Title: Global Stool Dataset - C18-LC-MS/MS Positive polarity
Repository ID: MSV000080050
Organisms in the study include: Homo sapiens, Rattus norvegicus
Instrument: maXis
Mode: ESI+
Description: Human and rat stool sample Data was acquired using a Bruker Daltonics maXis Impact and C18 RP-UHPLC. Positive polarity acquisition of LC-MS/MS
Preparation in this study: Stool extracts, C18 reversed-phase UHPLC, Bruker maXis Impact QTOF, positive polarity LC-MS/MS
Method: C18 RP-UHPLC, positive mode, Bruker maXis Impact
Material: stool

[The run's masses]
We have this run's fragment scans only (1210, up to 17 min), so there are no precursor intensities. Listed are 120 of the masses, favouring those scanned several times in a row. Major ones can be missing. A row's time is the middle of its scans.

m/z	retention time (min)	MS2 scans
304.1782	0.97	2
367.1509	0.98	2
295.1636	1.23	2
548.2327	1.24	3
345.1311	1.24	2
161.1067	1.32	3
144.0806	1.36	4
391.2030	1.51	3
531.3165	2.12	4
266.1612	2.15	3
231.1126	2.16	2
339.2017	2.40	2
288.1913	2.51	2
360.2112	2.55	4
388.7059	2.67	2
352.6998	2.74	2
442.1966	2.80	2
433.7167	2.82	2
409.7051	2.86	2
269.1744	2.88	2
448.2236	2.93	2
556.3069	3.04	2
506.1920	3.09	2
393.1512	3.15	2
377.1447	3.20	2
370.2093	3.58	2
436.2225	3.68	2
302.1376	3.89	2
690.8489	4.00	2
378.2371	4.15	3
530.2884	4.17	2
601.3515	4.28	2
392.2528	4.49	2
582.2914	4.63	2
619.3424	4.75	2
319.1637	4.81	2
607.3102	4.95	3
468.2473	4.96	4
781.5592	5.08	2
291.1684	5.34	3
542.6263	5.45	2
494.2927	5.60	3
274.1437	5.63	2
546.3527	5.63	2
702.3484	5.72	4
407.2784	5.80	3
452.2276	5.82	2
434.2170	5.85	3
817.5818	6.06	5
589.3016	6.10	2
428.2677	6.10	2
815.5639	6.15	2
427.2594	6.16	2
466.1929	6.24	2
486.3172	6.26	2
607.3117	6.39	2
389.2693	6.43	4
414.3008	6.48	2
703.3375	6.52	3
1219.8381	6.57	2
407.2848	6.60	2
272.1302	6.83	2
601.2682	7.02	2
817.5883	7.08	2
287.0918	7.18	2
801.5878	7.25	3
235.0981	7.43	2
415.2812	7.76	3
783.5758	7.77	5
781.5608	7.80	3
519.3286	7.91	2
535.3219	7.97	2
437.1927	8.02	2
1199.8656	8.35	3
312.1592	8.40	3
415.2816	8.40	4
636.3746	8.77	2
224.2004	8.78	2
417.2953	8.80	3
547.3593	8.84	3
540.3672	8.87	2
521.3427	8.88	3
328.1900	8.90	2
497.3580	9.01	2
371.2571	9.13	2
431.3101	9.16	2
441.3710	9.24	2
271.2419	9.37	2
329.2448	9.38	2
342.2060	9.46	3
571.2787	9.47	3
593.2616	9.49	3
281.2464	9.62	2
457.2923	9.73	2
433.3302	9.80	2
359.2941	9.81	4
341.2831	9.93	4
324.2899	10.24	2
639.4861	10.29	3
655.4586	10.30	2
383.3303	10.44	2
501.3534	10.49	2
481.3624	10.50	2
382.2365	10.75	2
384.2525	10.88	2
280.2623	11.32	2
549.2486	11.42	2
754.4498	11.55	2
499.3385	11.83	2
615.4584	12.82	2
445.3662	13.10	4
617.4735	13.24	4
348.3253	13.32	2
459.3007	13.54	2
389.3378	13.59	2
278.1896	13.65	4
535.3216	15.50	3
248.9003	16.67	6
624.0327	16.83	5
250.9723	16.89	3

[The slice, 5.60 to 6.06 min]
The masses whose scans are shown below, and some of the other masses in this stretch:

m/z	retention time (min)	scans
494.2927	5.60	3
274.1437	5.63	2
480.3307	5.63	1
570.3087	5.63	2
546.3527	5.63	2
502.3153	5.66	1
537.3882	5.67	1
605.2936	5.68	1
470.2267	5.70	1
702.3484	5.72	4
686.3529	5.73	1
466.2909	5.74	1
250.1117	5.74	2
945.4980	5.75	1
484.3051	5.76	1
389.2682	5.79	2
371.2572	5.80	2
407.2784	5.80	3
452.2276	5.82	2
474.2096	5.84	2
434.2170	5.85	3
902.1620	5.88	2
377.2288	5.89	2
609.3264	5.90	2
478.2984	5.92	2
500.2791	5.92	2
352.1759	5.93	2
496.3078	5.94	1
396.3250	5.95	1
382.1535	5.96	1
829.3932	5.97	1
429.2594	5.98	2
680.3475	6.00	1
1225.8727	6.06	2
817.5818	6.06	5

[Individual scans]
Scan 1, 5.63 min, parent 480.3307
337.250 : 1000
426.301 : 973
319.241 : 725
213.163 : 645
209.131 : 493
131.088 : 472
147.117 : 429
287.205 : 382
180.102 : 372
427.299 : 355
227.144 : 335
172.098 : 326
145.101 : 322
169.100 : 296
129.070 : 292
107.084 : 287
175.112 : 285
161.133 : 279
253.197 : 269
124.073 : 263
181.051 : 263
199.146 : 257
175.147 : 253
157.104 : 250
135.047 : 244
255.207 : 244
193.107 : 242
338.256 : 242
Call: Likely Ala-CA, CC(NC(=O)CCC(C)C1CCC2C3C(O)CC4CC(O)CCC4(C)C3CC(O)C12C)C(=O)O or a close isomer (C27H45NO6, [M+H]+). Likely class: Steroids and steroid derivatives.
Assigned peaks:
  426.301: C27H40NO3+ (3 H2O lost)
  338.256: C16H36NO6+ (C11H10 lost)
  337.250: C24H33O+
  319.241: C24H31+
  227.144: C16H19O+
  213.163: C16H21+
  209.131: C16H17+
  199.146: C15H19+
  193.107: C8H17O5+
  181.051: C9H9O4+
  180.102: C10H14NO2+
  175.147: C13H19+
  175.112: C12H15O+
  169.100: C13H13+
  161.133: C12H17+
  147.117: C11H15+
  145.101: C11H13+
  129.070: C10H9+
  107.084: C8H11+
Structure candidates for C27H45NO6 [M+H]+, most likely first:
  Ala-CA, CC(NC(=O)CCC(C)C1CCC2C3C(O)CC4CC(O)CCC4(C)C3CC(O)C12C)C(=O)O, p=14%
  Cholylsarcosine, CC(CCC(=O)N(C)CC(=O)O)C1CCC2C3C(O)CC4CC(O)CCC4(C)C3CC(O)C12C, p=7%
  CC(NC(=O)CCC(C)C1C(O)CC2C3C(O)CC4CC(O)CCC4(C)C3CCC21C)C(=O)O (in silico), p=6%
  CC(CCC(=O)NCCC(=O)O)C1CCC2C3C(O)CC4CC(O)CCC4(C)C3CC(O)C12C, p=4%
  other, p=69%

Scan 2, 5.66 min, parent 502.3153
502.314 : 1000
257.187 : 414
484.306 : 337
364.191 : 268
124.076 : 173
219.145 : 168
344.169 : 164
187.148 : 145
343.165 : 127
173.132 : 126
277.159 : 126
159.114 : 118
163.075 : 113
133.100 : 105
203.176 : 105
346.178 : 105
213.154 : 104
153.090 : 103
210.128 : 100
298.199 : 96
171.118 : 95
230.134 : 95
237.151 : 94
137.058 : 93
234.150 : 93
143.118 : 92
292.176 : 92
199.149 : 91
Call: Elutes with scan 1, and together they fit one molecule, C27H45NO6, as [M+H]+ there and [M+Na]+ here. From this scan alone: Tentative composition C29H44NO6+. This scan alone may not settle the call.
Assigned peaks:
  502.314: C29H44NO6+ precursor
  484.306: C29H42NO5+ (H2O lost)
  298.199: C16H28NO4+
  292.176: C13H26NO6+
  257.187: C18H25O+
  234.150: C14H20NO2+
  210.128: C15H16N+
  199.149: C15H19+
  187.148: C14H19+
  173.132: C13H17+
  163.075: C10H11O2+
  153.090: C9H13O2+
  137.058: C8H9O2+
  133.100: C10H13+
  124.076: C7H10NO+

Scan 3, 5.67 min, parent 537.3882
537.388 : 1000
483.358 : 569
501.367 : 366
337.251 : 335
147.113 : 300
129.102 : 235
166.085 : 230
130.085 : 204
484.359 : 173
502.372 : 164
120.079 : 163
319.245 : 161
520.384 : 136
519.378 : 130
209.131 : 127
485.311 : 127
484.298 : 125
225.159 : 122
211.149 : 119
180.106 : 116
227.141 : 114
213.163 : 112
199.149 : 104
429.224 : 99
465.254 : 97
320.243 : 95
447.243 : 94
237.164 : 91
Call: [M+H]+ of C30H52N2O6. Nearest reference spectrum Lys-CA, C12(C)C(O)CC3C(C(O)CC4CC(O)CCC43C)C1CCC2C(C)CCC(=O)NC(CCCCN)C(=O)O; the fit is partial, so an isomer is as likely.
Assigned peaks:
  537.388: C30H53N2O6+ precursor
  519.378: C30H51N2O5+ (H2O lost)
  501.367: C30H49N2O4+ (2 H2O lost)
  483.358: C30H47N2O3+ (3 H2O lost)
  337.251: C19H33N2O3+
  320.243: C16H34NO5+
  319.245: C17H35O5+
  237.164: C18H21+
  227.141: C16H19O+
  225.159: C12H21N2O2+
  213.163: C16H21+
  211.149: C16H19+
  209.131: C16H17+
  199.149: C15H19+
  147.113: C6H15N2O2+
  130.085: C6H12NO2+
  129.102: C6H13N2O+

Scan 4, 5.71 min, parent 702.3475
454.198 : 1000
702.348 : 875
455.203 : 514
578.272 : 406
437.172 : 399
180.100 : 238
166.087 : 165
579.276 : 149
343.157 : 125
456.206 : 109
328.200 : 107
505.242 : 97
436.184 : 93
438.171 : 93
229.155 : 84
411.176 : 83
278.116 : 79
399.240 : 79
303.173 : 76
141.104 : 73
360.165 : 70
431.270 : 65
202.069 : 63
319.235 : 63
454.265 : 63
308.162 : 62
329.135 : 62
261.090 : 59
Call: Fragments with one fitting formula: 141.104 C7H13N2O+. Ranked ion formulas (unconfirmed): C28H48N9O12+ 0.15. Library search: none.

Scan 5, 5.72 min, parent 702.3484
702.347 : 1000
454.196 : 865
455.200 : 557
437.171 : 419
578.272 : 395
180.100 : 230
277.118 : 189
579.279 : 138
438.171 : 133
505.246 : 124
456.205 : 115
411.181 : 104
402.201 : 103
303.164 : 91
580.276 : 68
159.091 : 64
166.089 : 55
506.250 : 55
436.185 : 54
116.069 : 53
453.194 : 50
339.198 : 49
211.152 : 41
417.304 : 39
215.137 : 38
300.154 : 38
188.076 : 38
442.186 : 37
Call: Ranked ion formulas (unconfirmed): C41H47F3N3O4+ 0.84. If right, neutral C41H46F3N3O4, [M+H]+. Assuming C41H47F3N3O4+: fragments: 578.272 C37H37FNO4+, 166.089 C6H13FNO3+, 116.069 C5H10NO2+. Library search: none.

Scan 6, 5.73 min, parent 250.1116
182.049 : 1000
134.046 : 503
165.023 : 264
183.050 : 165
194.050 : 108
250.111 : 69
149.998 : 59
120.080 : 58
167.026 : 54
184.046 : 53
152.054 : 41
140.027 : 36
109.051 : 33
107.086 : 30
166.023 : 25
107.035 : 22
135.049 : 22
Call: Likely formula C11H15N5S ([M+H]+, ion C11H16N5S+).
Assigned peaks:
  250.111: C11H16N5S+ precursor
  194.050: C7H8N5S+ (C4H8 lost)
  182.049: C6H8N5S+ (C5H8 lost)
  165.023: C6H5N4S+ (C5H11N lost)
  152.054: C8H10NS+ (C3H6N4 lost)
  134.046: C5H4N5+ (C6H12S lost)
  120.080: C8H10N+ (C3H6N4S lost)
Structure candidates for C11H15N5S [M+H]+, most likely first:
  N-(3-methylbut-2-enyl)-2-methylsulfanyl-7H-purin-6-amine, CSc1nc(NCC=C(C)C)c2[nH]cnc2n1, p=34%
  other, p=66%

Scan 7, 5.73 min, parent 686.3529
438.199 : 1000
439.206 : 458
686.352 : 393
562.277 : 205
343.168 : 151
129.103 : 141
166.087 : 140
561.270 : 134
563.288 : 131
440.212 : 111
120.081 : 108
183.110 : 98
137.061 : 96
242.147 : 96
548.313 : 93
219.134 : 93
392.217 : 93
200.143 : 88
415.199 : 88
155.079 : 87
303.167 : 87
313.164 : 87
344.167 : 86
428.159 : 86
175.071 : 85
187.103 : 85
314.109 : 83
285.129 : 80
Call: Fragments with one fitting formula: 120.081 C8H10N+. Formula: undetermined. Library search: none.

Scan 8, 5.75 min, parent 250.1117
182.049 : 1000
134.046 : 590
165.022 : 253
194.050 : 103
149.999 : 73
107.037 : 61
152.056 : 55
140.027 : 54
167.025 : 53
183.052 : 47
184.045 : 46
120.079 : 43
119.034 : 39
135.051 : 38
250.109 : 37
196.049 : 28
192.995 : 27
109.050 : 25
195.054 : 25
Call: Likely formula C11H15N5S ([M+H]+, ion C11H16N5S+). Likely class: Imidazopyrimidines.
Assigned peaks:
  250.109: C11H16N5S+ precursor
  194.050: C7H8N5S+ (C4H8 lost)
  182.049: C6H8N5S+ (C5H8 lost)
  165.022: C6H5N4S+ (C5H11N lost)
  140.027: C5H6N3S+ (C6H10N2 lost)
  134.046: C5H4N5+ (C6H12S lost)
  120.079: C8H10N+ (C3H6N4S lost)
Structure candidates for C11H15N5S [M+H]+, most likely first:
  N-(3-methylbut-2-enyl)-2-methylsulfanyl-7H-purin-6-amine, CSc1nc(NCC=C(C)C)c2[nH]cnc2n1, p=34%
  other, p=66%

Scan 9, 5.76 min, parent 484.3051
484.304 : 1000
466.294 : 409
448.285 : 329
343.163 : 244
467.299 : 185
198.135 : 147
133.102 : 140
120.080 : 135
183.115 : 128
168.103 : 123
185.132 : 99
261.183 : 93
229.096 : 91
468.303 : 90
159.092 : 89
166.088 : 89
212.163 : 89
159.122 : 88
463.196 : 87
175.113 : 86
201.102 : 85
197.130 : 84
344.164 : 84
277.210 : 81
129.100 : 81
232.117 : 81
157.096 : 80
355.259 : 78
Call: Tentative composition C29H42NO5+. This scan alone may not settle the call.
Assigned peaks:
  484.304: C29H42NO5+ precursor
  466.294: C29H40NO4+ (H2O lost)
  448.285: C29H38NO3+ (2 H2O lost)
  355.259: C24H35O2+ (C5H7NO3 lost)
  261.183: C17H25O2+
  232.117: C10H18NO5+
  212.163: C12H22NO2+
  197.130: C15H17+
  185.132: C14H17+
  183.115: C14H15+
  168.103: C9H14NO2+
  133.102: C10H13+
  120.080: C8H10N+

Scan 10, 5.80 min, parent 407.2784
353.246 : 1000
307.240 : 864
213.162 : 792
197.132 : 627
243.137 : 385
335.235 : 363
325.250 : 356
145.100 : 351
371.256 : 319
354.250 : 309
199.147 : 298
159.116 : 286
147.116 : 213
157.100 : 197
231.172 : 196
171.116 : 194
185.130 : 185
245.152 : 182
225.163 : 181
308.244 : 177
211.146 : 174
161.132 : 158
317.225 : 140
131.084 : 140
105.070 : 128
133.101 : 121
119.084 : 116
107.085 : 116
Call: Neutral formula C24H38O5 ([M+H]+); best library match 3-alpha-7-beta-12-keto, SMILES OC1CC2CC(O)CCC2(C)C2CC(=O)C3(C)C(C(C)CCC(=O)O)CCC3C12. (Steroids and steroid derivatives).
Assigned peaks:
  371.256: C24H35O3+ (2 H2O lost)
  353.246: C24H33O2+ (3 H2O lost)
  335.235: C24H31O+
  325.250: C23H33O+
  317.225: C24H29+
  307.240: C23H31+
  245.152: C16H21O2+ (C8H18O3 lost)
  231.172: C16H23O+ (C8H16O4 lost)
  213.162: C16H21+ (C8H18O5 lost)
  211.146: C16H19+
  199.147: C15H19+
  197.132: C15H17+
  185.130: C14H17+
  171.116: C13H15+
  161.132: C12H17+
  159.116: C12H15+
  157.100: C12H13+
  147.116: C11H15+
  145.100: C11H13+
  133.101: C10H13+
  131.084: C10H11+
  119.084: C9H11+
  107.085: C8H11+
  105.070: C8H9+

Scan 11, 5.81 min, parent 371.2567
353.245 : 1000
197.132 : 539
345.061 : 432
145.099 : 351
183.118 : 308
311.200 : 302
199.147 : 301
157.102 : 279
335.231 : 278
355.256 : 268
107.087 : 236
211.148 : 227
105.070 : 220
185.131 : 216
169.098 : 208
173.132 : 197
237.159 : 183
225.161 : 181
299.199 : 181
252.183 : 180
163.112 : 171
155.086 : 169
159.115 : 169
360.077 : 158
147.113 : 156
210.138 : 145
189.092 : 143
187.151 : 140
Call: Elutes with scan 10, and the two masses fit one molecule, C24H38O5, as [M+H]+ there and [M+H-2H2O]+ here. The ion is then C24H35O3+.
Assigned peaks:
  353.245: C24H33O2+ (H2O lost)
  311.200: C21H27O2+ (C3H8O lost)
  299.199: C20H27O2+ (C4H8O lost)
  225.161: C17H21+ (C7H14O3 lost)
  211.148: C16H19+ (C8H16O3 lost)
  199.147: C15H19+ (C9H16O3 lost)
  197.132: C15H17+ (C9H18O3 lost)
  189.092: C12H13O2+ (C12H22O lost)
  185.131: C14H17+ (C10H18O3 lost)
  183.118: C14H15+ (C10H20O3 lost)
  173.132: C13H17+ (C11H18O3 lost)
  163.112: C11H15O+
  159.115: C12H15+
  157.102: C12H13+
  155.086: C12H11+
  107.087: C8H11+
  105.070: C8H9+

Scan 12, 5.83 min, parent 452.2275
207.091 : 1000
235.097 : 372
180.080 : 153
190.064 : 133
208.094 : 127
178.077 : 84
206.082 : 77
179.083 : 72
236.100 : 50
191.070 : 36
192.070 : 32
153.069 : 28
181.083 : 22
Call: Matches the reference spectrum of Valeryl-4-hydroxyvalsartan. Formula C24H29N5O4, ion [M+H]+, structure CC(O)CCC(=O)N(Cc1ccc(-c2ccccc2-c2nn[nH]n2)cc1)C(C(=O)O)C(C)C.
Assigned peaks:
  207.091: C14H11N2+
  206.082: C11H12NO3+
  190.064: C14H8N+
  180.080: C13H10N+
  179.083: C14H11+
  153.069: C12H9+

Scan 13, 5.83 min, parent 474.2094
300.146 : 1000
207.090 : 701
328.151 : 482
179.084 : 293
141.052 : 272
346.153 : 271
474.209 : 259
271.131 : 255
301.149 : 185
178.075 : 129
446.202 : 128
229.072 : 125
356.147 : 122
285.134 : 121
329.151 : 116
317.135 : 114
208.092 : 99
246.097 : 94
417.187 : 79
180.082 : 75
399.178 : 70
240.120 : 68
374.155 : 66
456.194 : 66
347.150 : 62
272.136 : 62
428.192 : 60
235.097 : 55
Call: Comes out with scan 12, and together they fit one molecule, C24H29N5O4, as [M+H]+ there and [M+Na]+ here. [M+Na]+ of C24H29N5O4, probably Valeryl-4-hydroxyvalsartan, CC(O)CCC(=O)N(Cc1ccc(-c2ccccc2-c2nn[nH]n2)cc1)C(C(=O)O)C(C)C. Likely class: Carboxylic acids and derivatives.
Assigned peaks:
  474.209: C24H29N5NaO4+ precursor
  399.178: C22H24N4NaO2+ (C2H5NO2 lost)
  374.155: C19H21N5NaO2+ (C5H8O2 lost)
  180.082: C13H10N+
  141.052: C5H10NaO3+
Structure candidates for C24H29N5O4 [M+Na]+, most likely first:
  Valeryl-4-hydroxyvalsartan, CC(O)CCC(=O)N(Cc1ccc(-c2ccccc2-c2nn[nH]n2)cc1)C(C(=O)O)C(C)C, p=72%
  other, p=28%

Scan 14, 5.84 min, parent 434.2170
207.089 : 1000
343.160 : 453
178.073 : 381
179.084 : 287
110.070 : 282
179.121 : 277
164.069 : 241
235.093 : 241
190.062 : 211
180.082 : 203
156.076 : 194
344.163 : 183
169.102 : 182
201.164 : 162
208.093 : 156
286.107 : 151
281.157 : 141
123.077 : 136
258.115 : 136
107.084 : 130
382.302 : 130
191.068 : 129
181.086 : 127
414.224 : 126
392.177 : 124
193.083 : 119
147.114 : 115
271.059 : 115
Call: Tentative composition C24H28N5O3+.
Assigned peaks:
  286.107: C17H12N5+ (C7H16O3 lost)
  281.157: C13H21N4O3+ (C11H7N lost)
  207.089: C14H11N2+
  201.164: C15H21+
  181.086: C10H13O3+
  180.082: C13H10N+
  179.084: C14H11+
  178.073: C7H8N5O+
  169.102: C13H13+
  164.069: C9H10NO2+
  156.076: C6H10N3O2+
  123.077: C3H11N2O3+
  110.070: C5H8N3+
  107.084: C8H11+

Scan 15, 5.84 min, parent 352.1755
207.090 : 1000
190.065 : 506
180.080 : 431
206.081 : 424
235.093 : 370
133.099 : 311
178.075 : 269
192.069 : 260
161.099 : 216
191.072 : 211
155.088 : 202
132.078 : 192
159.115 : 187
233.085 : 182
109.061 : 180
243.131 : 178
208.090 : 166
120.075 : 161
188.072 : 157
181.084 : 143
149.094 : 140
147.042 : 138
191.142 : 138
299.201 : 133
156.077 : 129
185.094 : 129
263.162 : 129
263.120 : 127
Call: Mass differences fit C8H13NO5 to 149.094. Formula: undetermined. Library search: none.

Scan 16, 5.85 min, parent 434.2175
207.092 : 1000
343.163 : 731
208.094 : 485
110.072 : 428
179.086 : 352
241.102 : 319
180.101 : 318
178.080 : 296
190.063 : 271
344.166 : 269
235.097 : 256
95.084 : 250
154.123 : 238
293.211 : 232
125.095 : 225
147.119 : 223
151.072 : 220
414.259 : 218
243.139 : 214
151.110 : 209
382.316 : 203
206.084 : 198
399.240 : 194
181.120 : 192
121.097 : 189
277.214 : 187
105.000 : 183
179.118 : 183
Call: Tentative composition C24H28N5O3+.
Assigned peaks:
  243.139: C16H19O2+ (C8H9N5O lost)
  241.102: C19H13+ (C5H15N5O3 lost)
  235.097: C14H11N4+ (C10H17NO3 lost)
  207.092: C14H11N2+
  190.063: C14H8N+
  180.101: C10H14NO2+
  179.118: C10H15N2O+
  179.086: C14H11+
  154.123: C9H16NO+
  125.095: C8H13O+
  121.097: C4H13N2O2+
  110.072: C5H8N3+
  95.084: C7H11+

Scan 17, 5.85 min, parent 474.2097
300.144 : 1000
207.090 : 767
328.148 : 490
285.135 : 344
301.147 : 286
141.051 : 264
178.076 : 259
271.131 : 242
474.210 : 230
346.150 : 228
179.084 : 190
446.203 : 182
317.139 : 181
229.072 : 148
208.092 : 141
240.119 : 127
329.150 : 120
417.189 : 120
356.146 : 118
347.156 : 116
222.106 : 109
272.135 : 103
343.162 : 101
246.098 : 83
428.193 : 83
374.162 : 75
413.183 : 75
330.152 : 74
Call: Appears at about the same time as scan 12, and together they fit one molecule, C24H29N5O4, as [M+H]+ there and [M+Na]+ here. [M+Na]+ of C24H29N5O4, probably Valeryl-4-hydroxyvalsartan, CC(O)CCC(=O)N(Cc1ccc(-c2ccccc2-c2nn[nH]n2)cc1)C(C(=O)O)C(C)C.
Assigned peaks:
  474.210: C24H29N5NaO4+ precursor
  374.162: C21H20N5O2+
  328.148: C17H23NNaO4+ (C7H6N4 lost)
  141.051: C5H10NaO3+
Structure candidates for C24H29N5O4 [M+Na]+, most likely first:
  Valeryl-4-hydroxyvalsartan, CC(O)CCC(=O)N(Cc1ccc(-c2ccccc2-c2nn[nH]n2)cc1)C(C(=O)O)C(C)C, p=71%
  other, p=29%

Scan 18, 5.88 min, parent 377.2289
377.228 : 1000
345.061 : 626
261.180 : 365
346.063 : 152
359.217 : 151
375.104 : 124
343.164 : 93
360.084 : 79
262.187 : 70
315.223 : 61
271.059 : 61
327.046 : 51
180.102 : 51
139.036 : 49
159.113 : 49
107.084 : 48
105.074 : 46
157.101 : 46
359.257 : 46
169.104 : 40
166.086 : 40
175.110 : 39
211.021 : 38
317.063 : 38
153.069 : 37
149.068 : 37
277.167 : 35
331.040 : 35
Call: Mass differences fit H2O to 359.217. Fragments with one fitting formula: 157.101 C12H13+. Formula: undetermined. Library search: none.

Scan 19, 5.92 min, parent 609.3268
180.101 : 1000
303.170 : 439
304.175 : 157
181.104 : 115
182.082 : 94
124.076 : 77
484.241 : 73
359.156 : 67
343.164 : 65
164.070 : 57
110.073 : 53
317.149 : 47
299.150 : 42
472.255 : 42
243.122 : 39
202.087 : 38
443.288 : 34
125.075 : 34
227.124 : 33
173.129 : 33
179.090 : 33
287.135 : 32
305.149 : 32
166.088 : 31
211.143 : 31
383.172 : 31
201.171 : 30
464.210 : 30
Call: Likely formula C33H44N4O7 ([M+H]+, ion C33H45N4O7+). Likely class: Tetrapyrroles and derivatives.
Assigned peaks:
  484.241: C26H34N3O6+ (C7H11NO lost)
  317.149: C17H21N2O4+
  303.170: C17H23N2O3+
  182.082: C9H12NO3+
  180.101: C10H14NO2+
  164.070: C9H10NO2+
  124.076: C7H10NO+

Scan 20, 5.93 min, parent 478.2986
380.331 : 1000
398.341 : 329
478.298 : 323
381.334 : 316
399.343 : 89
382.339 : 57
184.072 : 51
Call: Tentative composition C27H44NO4S+. Likely class: Steroids and steroid derivatives.
Assigned peaks:
  478.298: C27H44NO4S+ precursor
  398.341: C27H44NO+ (SO3 lost)
  380.331: C27H42N+ (H2O4S lost)

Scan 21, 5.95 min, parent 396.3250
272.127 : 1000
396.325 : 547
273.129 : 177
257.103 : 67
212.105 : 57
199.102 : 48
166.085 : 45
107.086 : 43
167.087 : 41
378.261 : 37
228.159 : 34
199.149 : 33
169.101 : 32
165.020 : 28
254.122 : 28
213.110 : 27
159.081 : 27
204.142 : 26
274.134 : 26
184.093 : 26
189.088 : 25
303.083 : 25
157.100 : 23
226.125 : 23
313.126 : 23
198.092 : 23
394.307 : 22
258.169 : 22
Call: Tentative composition C27H42NO+. This ion alone may not settle the call. Much of the strong signal is not assigned to this ion.

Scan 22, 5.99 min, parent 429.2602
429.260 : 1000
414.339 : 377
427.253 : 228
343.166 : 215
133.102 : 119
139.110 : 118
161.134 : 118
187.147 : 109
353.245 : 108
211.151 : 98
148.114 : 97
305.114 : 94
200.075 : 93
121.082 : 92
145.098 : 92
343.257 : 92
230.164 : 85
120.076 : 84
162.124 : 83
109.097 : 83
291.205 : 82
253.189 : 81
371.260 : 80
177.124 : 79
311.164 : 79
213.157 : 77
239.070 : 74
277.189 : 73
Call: Tentative composition C24H38NaO5+. This scan alone may not settle the call.

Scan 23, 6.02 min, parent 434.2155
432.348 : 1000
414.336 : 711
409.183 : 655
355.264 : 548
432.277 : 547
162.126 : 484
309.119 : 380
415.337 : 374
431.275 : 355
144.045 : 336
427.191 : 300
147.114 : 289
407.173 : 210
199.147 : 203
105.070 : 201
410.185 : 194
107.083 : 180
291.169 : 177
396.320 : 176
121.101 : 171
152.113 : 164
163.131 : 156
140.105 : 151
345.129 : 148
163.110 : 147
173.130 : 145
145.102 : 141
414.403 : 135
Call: Tentative composition C24H28N5O3+. This scan alone may not settle the call. Much of the strong signal is not assigned to this ion.

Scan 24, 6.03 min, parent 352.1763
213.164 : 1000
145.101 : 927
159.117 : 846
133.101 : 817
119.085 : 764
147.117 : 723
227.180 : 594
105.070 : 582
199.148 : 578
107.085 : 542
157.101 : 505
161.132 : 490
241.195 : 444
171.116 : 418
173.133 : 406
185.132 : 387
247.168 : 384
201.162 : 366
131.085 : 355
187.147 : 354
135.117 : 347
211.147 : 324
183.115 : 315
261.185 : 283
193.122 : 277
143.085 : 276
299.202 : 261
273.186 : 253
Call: Tentative composition C18H26NO6+. This spectrum alone may not be enough to confirm it.
Assigned peaks:
  261.185: C17H25O2+ (CHNO4 lost)
  247.168: C16H23O2+ (C2H3NO4 lost)
  227.180: C17H23+ (CH3NO6 lost)
  213.164: C16H21+ (C2H5NO6 lost)
  211.147: C16H19+ (C2H7NO6 lost)
  201.162: C15H21+ (C3H5NO6 lost)
  199.148: C15H19+ (C3H7NO6 lost)
  193.122: C12H17O2+ (C6H9NO4 lost)
  187.147: C14H19+ (C4H7NO6 lost)
  185.132: C14H17+ (C4H9NO6 lost)
  183.115: C14H15+ (C4H11NO6 lost)
  173.133: C13H17+ (C5H9NO6 lost)
  171.116: C13H15+ (C5H11NO6 lost)
  161.132: C12H17+ (C6H9NO6 lost)
  159.117: C12H15+ (C6H11NO6 lost)
  157.101: C12H13+ (C6H13NO6 lost)
  147.117: C11H15+
  145.101: C11H13+
  143.085: C11H11+
  135.117: C10H15+
  133.101: C10H13+
  131.085: C10H11+
  119.085: C9H11+
  107.085: C8H11+
  105.070: C8H9+

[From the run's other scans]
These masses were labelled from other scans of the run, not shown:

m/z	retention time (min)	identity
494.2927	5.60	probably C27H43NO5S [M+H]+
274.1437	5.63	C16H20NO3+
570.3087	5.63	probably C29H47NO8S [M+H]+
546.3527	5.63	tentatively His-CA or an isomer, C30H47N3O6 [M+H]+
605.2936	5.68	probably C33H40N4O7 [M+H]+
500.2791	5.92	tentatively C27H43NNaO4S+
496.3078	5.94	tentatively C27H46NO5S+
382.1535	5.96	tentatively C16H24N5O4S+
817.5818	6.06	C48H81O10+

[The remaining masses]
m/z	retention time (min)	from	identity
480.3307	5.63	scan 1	likely Ala-CA or an isomer, C27H45NO6 [M+H]+
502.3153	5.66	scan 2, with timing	tentatively C29H44NO6+, though it may just be [M+Na]+ of the molecule that gives 480.3307 (likely Ala-CA or an isomer)
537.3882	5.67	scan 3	tentatively Lys-CA or an isomer, C30H52N2O6 [M+H]+
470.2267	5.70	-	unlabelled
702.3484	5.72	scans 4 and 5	unlabelled
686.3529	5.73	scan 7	unlabelled
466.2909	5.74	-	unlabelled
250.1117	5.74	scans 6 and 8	probably C11H15N5S [M+H]+
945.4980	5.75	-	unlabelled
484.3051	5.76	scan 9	tentatively C29H42NO5+
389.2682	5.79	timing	probably [M+H-H2O]+ of the molecule that gives 407.2784 (putatively 3-alpha-7-beta-12-keto)
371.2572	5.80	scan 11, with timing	probably [M+H-2H2O]+ of the molecule that gives 407.2784 (putatively 3-alpha-7-beta-12-keto)
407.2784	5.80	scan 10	putatively 3-alpha-7-beta-12-keto, C24H38O5 [M+H]+
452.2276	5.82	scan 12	putatively Valeryl-4-hydroxyvalsartan, C24H29N5O4 [M+H]+
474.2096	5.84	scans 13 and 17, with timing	probably [M+Na]+ of the molecule that gives 452.2276 (putatively Valeryl-4-hydroxyvalsartan)
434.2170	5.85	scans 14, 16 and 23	tentatively C24H28N5O3+
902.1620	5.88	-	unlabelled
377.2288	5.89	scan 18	unlabelled
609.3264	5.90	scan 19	probably C33H44N4O7 [M+H]+
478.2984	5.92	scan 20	tentatively C27H44NO4S+
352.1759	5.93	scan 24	tentatively C18H26NO6+
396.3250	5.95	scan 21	tentatively C27H42NO+ (the spectrum may be mixed)
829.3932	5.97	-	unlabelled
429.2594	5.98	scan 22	tentatively C24H38NaO5+
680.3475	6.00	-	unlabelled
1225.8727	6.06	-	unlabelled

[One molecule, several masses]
- At 5.80 min, 3 masses probably come from one molecule, putatively 3-alpha-7-beta-12-keto (C24H38O5): 407.2784 [M+H]+, 389.2682 [M+H-H2O]+ and 371.2572 [M+H-2H2O]+.
- At 5.82 min, 2 masses probably come from one molecule, putatively Valeryl-4-hydroxyvalsartan (C24H29N5O4): 452.2276 [M+H]+ and 474.2096 [M+Na]+.